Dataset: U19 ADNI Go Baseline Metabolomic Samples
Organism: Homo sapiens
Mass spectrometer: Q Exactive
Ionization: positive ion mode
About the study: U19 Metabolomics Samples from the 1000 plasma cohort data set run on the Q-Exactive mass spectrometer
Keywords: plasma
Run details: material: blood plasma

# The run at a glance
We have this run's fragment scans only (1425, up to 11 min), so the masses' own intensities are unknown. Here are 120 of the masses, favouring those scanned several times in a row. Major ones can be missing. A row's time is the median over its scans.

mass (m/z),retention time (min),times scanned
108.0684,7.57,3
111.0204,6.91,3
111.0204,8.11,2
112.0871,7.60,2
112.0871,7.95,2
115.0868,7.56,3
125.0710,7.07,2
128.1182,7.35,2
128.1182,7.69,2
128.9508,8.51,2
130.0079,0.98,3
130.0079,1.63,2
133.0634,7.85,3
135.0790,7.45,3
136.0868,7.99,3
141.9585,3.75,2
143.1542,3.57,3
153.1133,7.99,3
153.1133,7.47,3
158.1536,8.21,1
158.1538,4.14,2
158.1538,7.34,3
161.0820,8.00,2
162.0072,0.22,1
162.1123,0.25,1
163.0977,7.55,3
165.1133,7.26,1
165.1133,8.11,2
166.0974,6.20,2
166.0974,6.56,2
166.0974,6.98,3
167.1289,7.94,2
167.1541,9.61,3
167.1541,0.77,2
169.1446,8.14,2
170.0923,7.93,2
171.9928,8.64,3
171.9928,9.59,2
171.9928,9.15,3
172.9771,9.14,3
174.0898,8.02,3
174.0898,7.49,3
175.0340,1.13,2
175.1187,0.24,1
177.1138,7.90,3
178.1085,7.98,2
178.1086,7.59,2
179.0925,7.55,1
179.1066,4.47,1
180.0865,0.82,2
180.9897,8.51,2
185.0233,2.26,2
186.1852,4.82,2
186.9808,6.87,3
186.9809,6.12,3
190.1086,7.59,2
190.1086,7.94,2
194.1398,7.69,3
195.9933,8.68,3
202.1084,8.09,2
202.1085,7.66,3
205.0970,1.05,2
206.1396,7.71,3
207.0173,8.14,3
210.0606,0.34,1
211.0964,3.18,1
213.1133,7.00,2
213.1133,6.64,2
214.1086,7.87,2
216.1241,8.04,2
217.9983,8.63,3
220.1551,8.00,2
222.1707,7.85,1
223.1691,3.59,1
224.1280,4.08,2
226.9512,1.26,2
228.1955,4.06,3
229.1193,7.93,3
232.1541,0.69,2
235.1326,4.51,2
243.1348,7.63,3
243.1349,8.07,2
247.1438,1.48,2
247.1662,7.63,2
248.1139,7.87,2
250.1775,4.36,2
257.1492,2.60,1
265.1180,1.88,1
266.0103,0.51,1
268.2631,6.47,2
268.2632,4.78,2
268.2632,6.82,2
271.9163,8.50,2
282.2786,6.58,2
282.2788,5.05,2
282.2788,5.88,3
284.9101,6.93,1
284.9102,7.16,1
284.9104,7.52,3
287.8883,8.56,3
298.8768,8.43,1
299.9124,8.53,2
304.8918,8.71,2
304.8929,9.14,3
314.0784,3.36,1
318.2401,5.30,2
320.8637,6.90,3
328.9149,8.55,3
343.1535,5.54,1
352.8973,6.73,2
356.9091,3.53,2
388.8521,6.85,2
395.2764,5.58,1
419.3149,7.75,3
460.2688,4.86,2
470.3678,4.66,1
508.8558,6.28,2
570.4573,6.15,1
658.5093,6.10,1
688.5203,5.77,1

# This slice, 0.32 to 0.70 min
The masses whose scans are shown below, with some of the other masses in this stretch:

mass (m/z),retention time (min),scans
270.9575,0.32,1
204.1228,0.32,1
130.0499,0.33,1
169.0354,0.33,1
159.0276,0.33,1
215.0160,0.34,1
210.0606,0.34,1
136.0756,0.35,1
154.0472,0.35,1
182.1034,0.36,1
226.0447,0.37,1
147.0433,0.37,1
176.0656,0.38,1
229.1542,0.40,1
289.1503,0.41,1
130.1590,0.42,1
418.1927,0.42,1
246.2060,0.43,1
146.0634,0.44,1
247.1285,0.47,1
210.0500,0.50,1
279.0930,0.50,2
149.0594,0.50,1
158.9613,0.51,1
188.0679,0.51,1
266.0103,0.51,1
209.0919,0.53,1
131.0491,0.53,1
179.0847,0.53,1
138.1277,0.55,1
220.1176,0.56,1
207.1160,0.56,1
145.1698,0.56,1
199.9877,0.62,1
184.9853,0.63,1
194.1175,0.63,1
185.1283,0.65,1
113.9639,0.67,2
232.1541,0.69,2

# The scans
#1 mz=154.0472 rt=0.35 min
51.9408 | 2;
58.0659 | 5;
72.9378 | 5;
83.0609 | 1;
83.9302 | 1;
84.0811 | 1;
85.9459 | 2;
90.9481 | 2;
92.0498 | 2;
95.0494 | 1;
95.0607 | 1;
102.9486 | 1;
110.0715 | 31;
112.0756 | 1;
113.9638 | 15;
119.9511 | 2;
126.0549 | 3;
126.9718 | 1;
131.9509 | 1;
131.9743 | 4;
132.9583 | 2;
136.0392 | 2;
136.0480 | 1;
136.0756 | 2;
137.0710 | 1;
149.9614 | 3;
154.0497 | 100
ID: Ion formula probably C7H8NO3+.

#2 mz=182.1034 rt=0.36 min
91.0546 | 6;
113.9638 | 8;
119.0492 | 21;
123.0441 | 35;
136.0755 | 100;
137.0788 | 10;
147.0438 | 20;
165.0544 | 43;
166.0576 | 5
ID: Fragments with one fitting formula: 136.0755 C8H10NO+, 123.0441 C7H7O2+.

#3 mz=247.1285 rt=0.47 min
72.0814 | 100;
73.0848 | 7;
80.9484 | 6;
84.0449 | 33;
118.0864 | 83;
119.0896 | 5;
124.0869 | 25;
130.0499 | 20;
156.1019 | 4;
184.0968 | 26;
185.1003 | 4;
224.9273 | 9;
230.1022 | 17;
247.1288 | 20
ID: [M+H]+ of C10H18N2O5; best candidate, uncertain: gamma-glutamylvaline, CC(C)C(NC(=O)CCC(N)C(=O)O)C(=O)O. Estimated probability 0.69.
Peaks:
  247.1288: C10H19N2O5+ (precursor)
  230.1022: C10H16NO5+ loss of NH3
  184.0968: C9H14NO3+ loss of CH5NO2
  156.1019: C8H14NO2+ loss of C2H5NO3
  130.0499: C5H8NO3+
  118.0864: C5H12NO2+
  84.0449: C4H6NO+
  72.0814: C4H10N+
Ranked candidates for C10H18N2O5 [M+H]+:
  gamma-glutamylvaline, CC(C)C(NC(=O)CCC(N)C(=O)O)C(=O)O, p=0.69
  2-amino-5-[[(1S)-1-carboxybutyl]amino]-5-oxopentanoic acid, CCCC(NC(=O)CCC(N)C(=O)O)C(=O)O, p=0.04
  other, p=0.27

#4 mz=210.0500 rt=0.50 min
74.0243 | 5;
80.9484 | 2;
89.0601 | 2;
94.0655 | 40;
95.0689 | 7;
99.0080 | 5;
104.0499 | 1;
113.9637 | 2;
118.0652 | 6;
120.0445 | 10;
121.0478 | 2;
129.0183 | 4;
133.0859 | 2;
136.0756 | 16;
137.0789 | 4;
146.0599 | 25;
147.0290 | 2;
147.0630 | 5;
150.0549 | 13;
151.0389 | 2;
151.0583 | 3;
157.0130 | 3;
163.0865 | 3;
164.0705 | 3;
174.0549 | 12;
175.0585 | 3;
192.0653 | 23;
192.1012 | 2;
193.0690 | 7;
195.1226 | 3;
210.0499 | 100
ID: Fragments with one fitting formula: 147.0290 C5H7O5+, 129.0183 C5H5O4+, 99.0080 C4H3O3+, 89.0601 C4H9O2+.

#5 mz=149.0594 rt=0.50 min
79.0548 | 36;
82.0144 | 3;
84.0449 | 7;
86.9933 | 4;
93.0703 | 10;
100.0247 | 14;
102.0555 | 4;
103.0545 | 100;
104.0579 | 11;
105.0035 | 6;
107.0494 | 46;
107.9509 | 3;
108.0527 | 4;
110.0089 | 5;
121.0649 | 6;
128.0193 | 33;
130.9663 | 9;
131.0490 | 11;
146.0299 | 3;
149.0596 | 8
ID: C9H9O2+; most likely C9H8O2 as [M+H]+. No structure assigned. Estimated probability 0.81.
Peaks:
  149.0596: C9H9O2+ (precursor)
  131.0490: C9H7O+ loss of H2O
  121.0649: C8H9O+ loss of CO
  107.0494: C7H7O+ loss of C2H2O
  103.0545: C8H7+ loss of CH2O2
  93.0703: C7H9+ loss of C2O2
  79.0548: C6H7+ loss of C3H2O2
Ranked candidates:
  O=C(O)CC(O)c1ccccc1 as [M+H-H2O]+, p=0.16
  3-Isochromanone, O=C1Cc2ccccc2CO1 as [M+H]+, p=0.03
  other, p=0.81

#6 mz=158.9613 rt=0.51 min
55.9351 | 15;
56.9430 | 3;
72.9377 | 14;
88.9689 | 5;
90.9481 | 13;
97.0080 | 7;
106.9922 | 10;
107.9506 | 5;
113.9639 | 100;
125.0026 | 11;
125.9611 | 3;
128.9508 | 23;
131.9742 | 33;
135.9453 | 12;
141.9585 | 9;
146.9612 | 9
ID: Reads as inorganic or metal-containing ion. Estimated probability 0.80.

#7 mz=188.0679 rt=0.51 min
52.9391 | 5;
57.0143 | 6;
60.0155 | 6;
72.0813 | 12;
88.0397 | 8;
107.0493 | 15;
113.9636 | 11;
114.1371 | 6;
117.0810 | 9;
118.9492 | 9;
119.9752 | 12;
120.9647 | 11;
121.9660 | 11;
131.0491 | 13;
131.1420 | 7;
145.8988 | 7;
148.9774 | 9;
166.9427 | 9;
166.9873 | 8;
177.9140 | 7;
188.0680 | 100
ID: Ion formula probably C9H11NNaO2+. A better scan would help confirm this.

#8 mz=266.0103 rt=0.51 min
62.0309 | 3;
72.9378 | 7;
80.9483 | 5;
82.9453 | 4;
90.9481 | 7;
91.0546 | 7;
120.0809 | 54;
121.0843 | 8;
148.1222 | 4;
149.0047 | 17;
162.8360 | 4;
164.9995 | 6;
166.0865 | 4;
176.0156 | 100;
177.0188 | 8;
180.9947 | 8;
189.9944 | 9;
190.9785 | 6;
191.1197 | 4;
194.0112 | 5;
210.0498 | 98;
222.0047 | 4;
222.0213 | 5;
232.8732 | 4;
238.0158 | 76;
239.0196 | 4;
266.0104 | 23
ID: Probably not a sample metabolite as such: iron adduct ion, FeC10H12NO4+. A better scan would help confirm this. Estimated probability 0.72.

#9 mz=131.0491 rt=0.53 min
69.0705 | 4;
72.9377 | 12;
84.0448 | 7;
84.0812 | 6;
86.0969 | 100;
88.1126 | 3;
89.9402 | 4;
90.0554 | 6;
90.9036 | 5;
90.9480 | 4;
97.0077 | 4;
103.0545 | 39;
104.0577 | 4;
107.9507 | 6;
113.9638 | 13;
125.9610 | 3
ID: Elutes with scan 5, and the two masses fit one molecule, C9H8O2, as [M+H]+ there and [M+H-H2O]+ here. From this scan alone: Losses from the precursor: CO to 103.0545. Fragments with one fitting formula: 103.0545 C8H7+, 84.0812 C5H10N+.

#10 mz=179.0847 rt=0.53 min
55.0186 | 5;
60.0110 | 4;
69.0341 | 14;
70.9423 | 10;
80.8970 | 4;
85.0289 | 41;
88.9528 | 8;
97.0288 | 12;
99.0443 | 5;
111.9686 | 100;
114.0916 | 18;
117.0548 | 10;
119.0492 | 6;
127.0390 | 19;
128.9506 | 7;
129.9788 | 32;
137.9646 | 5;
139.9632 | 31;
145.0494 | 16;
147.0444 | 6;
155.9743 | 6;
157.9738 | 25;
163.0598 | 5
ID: Fragments with one fitting formula: 114.0916 C6H12NO+.

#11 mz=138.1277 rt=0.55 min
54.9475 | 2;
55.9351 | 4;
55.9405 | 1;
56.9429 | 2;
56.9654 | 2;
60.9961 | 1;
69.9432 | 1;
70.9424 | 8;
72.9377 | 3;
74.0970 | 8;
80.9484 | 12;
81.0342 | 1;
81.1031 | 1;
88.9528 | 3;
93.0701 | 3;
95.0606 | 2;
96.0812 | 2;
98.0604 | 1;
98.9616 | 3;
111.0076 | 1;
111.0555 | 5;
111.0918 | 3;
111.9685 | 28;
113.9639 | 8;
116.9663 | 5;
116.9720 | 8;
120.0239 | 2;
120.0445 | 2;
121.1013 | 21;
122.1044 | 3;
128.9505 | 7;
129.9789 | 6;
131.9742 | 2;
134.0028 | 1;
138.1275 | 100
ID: Ion formula C9H16N+; adduct and structure open.

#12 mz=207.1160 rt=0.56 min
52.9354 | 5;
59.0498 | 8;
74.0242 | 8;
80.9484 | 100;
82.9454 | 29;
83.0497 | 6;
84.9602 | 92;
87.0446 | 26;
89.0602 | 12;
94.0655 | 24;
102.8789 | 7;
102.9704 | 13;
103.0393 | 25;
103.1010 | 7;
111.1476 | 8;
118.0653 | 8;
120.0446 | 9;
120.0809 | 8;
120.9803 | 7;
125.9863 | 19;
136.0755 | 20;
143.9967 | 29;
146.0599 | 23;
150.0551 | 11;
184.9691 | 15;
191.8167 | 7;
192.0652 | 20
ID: Fragments with one fitting formula: 89.0602 C4H9O2+, 87.0446 C4H7O2+, 74.0242 C2H4NO2+.

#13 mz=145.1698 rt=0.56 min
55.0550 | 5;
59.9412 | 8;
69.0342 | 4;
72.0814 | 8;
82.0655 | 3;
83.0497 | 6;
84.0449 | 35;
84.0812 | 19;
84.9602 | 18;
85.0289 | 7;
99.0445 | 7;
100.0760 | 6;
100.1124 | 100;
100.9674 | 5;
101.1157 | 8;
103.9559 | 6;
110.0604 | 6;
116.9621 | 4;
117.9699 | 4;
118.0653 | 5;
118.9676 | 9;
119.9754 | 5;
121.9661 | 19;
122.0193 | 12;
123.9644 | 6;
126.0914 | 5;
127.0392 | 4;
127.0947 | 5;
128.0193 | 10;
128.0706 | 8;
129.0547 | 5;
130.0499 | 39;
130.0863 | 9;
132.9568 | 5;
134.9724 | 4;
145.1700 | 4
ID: C8H21N2+; most likely C8H20N2 as [M+H]+. No structure assigned. Some main peaks are unassigned, so the spectrum may be mixed.

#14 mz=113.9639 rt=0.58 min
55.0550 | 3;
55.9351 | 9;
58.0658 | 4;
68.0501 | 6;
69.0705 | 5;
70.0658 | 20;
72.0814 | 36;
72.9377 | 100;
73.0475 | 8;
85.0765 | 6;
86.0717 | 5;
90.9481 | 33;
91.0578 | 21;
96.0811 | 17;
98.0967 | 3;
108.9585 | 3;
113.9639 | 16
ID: Probably not a sample metabolite as such: iron adduct ion, FeC2H4NO+. A better scan would help confirm this. Estimated probability 0.95.

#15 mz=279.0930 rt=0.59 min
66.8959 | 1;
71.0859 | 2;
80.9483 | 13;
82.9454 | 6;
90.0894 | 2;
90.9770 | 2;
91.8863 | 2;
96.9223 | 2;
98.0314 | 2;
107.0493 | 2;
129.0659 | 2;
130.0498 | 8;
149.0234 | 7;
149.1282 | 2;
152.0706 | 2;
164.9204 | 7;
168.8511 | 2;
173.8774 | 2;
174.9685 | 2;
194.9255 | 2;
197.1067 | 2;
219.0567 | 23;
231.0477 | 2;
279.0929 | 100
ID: Ion formula probably C18H16OP+. A better scan would help confirm this.

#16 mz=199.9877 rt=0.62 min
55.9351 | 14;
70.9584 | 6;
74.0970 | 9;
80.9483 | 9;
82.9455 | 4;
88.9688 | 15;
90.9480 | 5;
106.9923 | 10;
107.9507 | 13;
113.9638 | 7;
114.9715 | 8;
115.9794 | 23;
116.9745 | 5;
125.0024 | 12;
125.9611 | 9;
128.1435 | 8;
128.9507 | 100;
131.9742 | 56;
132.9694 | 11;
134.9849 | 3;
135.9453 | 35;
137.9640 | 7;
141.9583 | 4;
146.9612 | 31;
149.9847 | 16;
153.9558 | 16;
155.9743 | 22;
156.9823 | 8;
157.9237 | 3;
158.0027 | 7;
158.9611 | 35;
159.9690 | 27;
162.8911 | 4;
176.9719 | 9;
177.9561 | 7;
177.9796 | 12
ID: Reads as inorganic or metal-containing ion. Estimated probability 0.80.

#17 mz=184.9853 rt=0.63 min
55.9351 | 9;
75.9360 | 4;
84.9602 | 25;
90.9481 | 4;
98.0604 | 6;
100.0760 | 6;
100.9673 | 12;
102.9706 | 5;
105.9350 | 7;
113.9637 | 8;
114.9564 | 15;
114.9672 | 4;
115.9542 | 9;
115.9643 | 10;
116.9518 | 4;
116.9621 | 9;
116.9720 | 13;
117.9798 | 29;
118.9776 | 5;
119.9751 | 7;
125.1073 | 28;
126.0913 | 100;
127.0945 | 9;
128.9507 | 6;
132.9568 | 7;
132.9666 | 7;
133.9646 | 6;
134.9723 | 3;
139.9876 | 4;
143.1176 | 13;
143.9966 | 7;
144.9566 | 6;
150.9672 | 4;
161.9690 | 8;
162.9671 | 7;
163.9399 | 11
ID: Reads as inorganic or metal-containing ion. Estimated probability 0.80.

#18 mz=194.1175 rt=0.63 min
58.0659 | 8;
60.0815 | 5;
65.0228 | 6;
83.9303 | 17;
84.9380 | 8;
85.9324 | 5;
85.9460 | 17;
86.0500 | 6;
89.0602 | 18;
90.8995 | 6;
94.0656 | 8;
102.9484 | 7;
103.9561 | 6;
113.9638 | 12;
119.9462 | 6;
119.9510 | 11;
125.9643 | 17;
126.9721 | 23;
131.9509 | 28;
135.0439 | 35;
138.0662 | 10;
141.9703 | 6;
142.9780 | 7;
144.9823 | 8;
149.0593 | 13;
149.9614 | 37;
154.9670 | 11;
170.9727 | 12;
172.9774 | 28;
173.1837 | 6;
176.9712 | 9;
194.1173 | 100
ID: Ion formula C11H16NO2+; adduct and structure open. A better scan would help confirm this. Some main peaks are unassigned, so the spectrum may be mixed.

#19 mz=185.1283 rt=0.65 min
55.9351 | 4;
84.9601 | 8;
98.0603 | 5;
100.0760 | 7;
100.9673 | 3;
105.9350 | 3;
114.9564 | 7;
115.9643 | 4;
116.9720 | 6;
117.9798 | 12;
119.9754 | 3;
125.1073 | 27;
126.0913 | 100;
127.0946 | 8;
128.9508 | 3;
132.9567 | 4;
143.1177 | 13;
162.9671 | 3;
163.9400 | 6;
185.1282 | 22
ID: [M+H]+ of C9H16N2O2; best candidate, uncertain: N-[3-(2-oxopyrrolidin-1-yl)propyl]acetamide, CC(=O)NCCCN1CCCC1=O. Estimated probability 0.50.
Peaks:
  185.1282: C9H17N2O2+ (precursor)
  143.1177: C7H15N2O+ loss of C2H2O
  126.0913: C7H12NO+ loss of C2H5NO
  125.1073: C7H13N2+ loss of C2H4O2
  100.0760: C5H10NO+ loss of C4H7NO
  98.0603: C5H8NO+ loss of C4H9NO
Ranked candidates for C9H16N2O2 [M+H]+:
  N-[3-(2-oxopyrrolidin-1-yl)propyl]acetamide, CC(=O)NCCCN1CCCC1=O, p=0.50
  other, p=0.50

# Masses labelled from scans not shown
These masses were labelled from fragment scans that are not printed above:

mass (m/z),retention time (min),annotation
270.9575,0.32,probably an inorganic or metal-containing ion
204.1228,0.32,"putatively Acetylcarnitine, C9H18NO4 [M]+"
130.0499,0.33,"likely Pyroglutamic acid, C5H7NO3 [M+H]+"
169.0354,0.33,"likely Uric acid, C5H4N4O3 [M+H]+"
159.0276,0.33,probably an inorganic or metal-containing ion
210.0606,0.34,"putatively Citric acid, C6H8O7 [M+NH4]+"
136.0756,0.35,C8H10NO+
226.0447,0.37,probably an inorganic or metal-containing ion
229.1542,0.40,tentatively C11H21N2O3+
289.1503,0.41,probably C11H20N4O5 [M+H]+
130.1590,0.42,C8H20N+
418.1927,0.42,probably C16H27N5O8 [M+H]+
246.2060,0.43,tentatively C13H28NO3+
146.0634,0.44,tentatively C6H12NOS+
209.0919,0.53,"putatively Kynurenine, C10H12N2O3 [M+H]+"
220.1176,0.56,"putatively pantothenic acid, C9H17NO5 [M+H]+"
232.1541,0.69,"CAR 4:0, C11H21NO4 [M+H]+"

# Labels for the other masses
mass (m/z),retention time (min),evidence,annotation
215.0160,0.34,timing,probably [M+Na]+ of the molecule that gives 210.0606 (putatively Citric acid)
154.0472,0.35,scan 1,tentatively C7H8NO3+
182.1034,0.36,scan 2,unlabelled
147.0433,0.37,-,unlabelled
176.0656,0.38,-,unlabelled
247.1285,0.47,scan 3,"tentatively gamma-glutamylvaline, C10H18N2O5 [M+H]+"
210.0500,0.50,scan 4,unlabelled
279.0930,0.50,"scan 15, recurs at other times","tentatively C18H16OP+ (perhaps background, or a peak's tail)"
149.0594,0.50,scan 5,probably C9H8O2 [M+H]+
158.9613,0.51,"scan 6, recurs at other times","probably an inorganic or metal-containing ion (perhaps background, or a peak's tail)"
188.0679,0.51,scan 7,tentatively C9H11NNaO2+
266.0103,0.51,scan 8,probably an iron adduct ion
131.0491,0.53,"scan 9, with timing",probably [M+H-H2O]+ of the molecule that gives 149.0594 (C9H8O2)
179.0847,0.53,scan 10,unlabelled
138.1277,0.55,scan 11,probably C9H16N+
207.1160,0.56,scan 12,unlabelled
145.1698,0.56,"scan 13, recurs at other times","probably C8H20N2 [M+H]+ (the spectrum may be mixed) (perhaps background, or a peak's tail)"
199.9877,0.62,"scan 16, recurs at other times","probably an inorganic or metal-containing ion (perhaps background, or a peak's tail)"
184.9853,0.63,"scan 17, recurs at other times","probably an inorganic or metal-containing ion (perhaps background, or a peak's tail)"
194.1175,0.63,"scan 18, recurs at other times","probably C11H16NO2+ (the spectrum may be mixed) (perhaps background, or a peak's tail)"
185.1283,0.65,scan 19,"tentatively N-[3-(2-oxopyrrolidin-1-yl)propyl]acetamide, C9H16N2O2 [M+H]+"
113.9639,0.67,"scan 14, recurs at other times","probably an iron adduct ion (perhaps background, or a peak's tail)"

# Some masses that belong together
- At 0.34 min, 2 masses probably come from one molecule, putatively Citric acid (C6H8O7): 210.0606 [M+NH4]+ and 215.0160 [M+Na]+.
- At 0.50 min, 2 masses probably come from one molecule, C9H8O2: 149.0594 [M+H]+ and 131.0491 [M+H-H2O]+.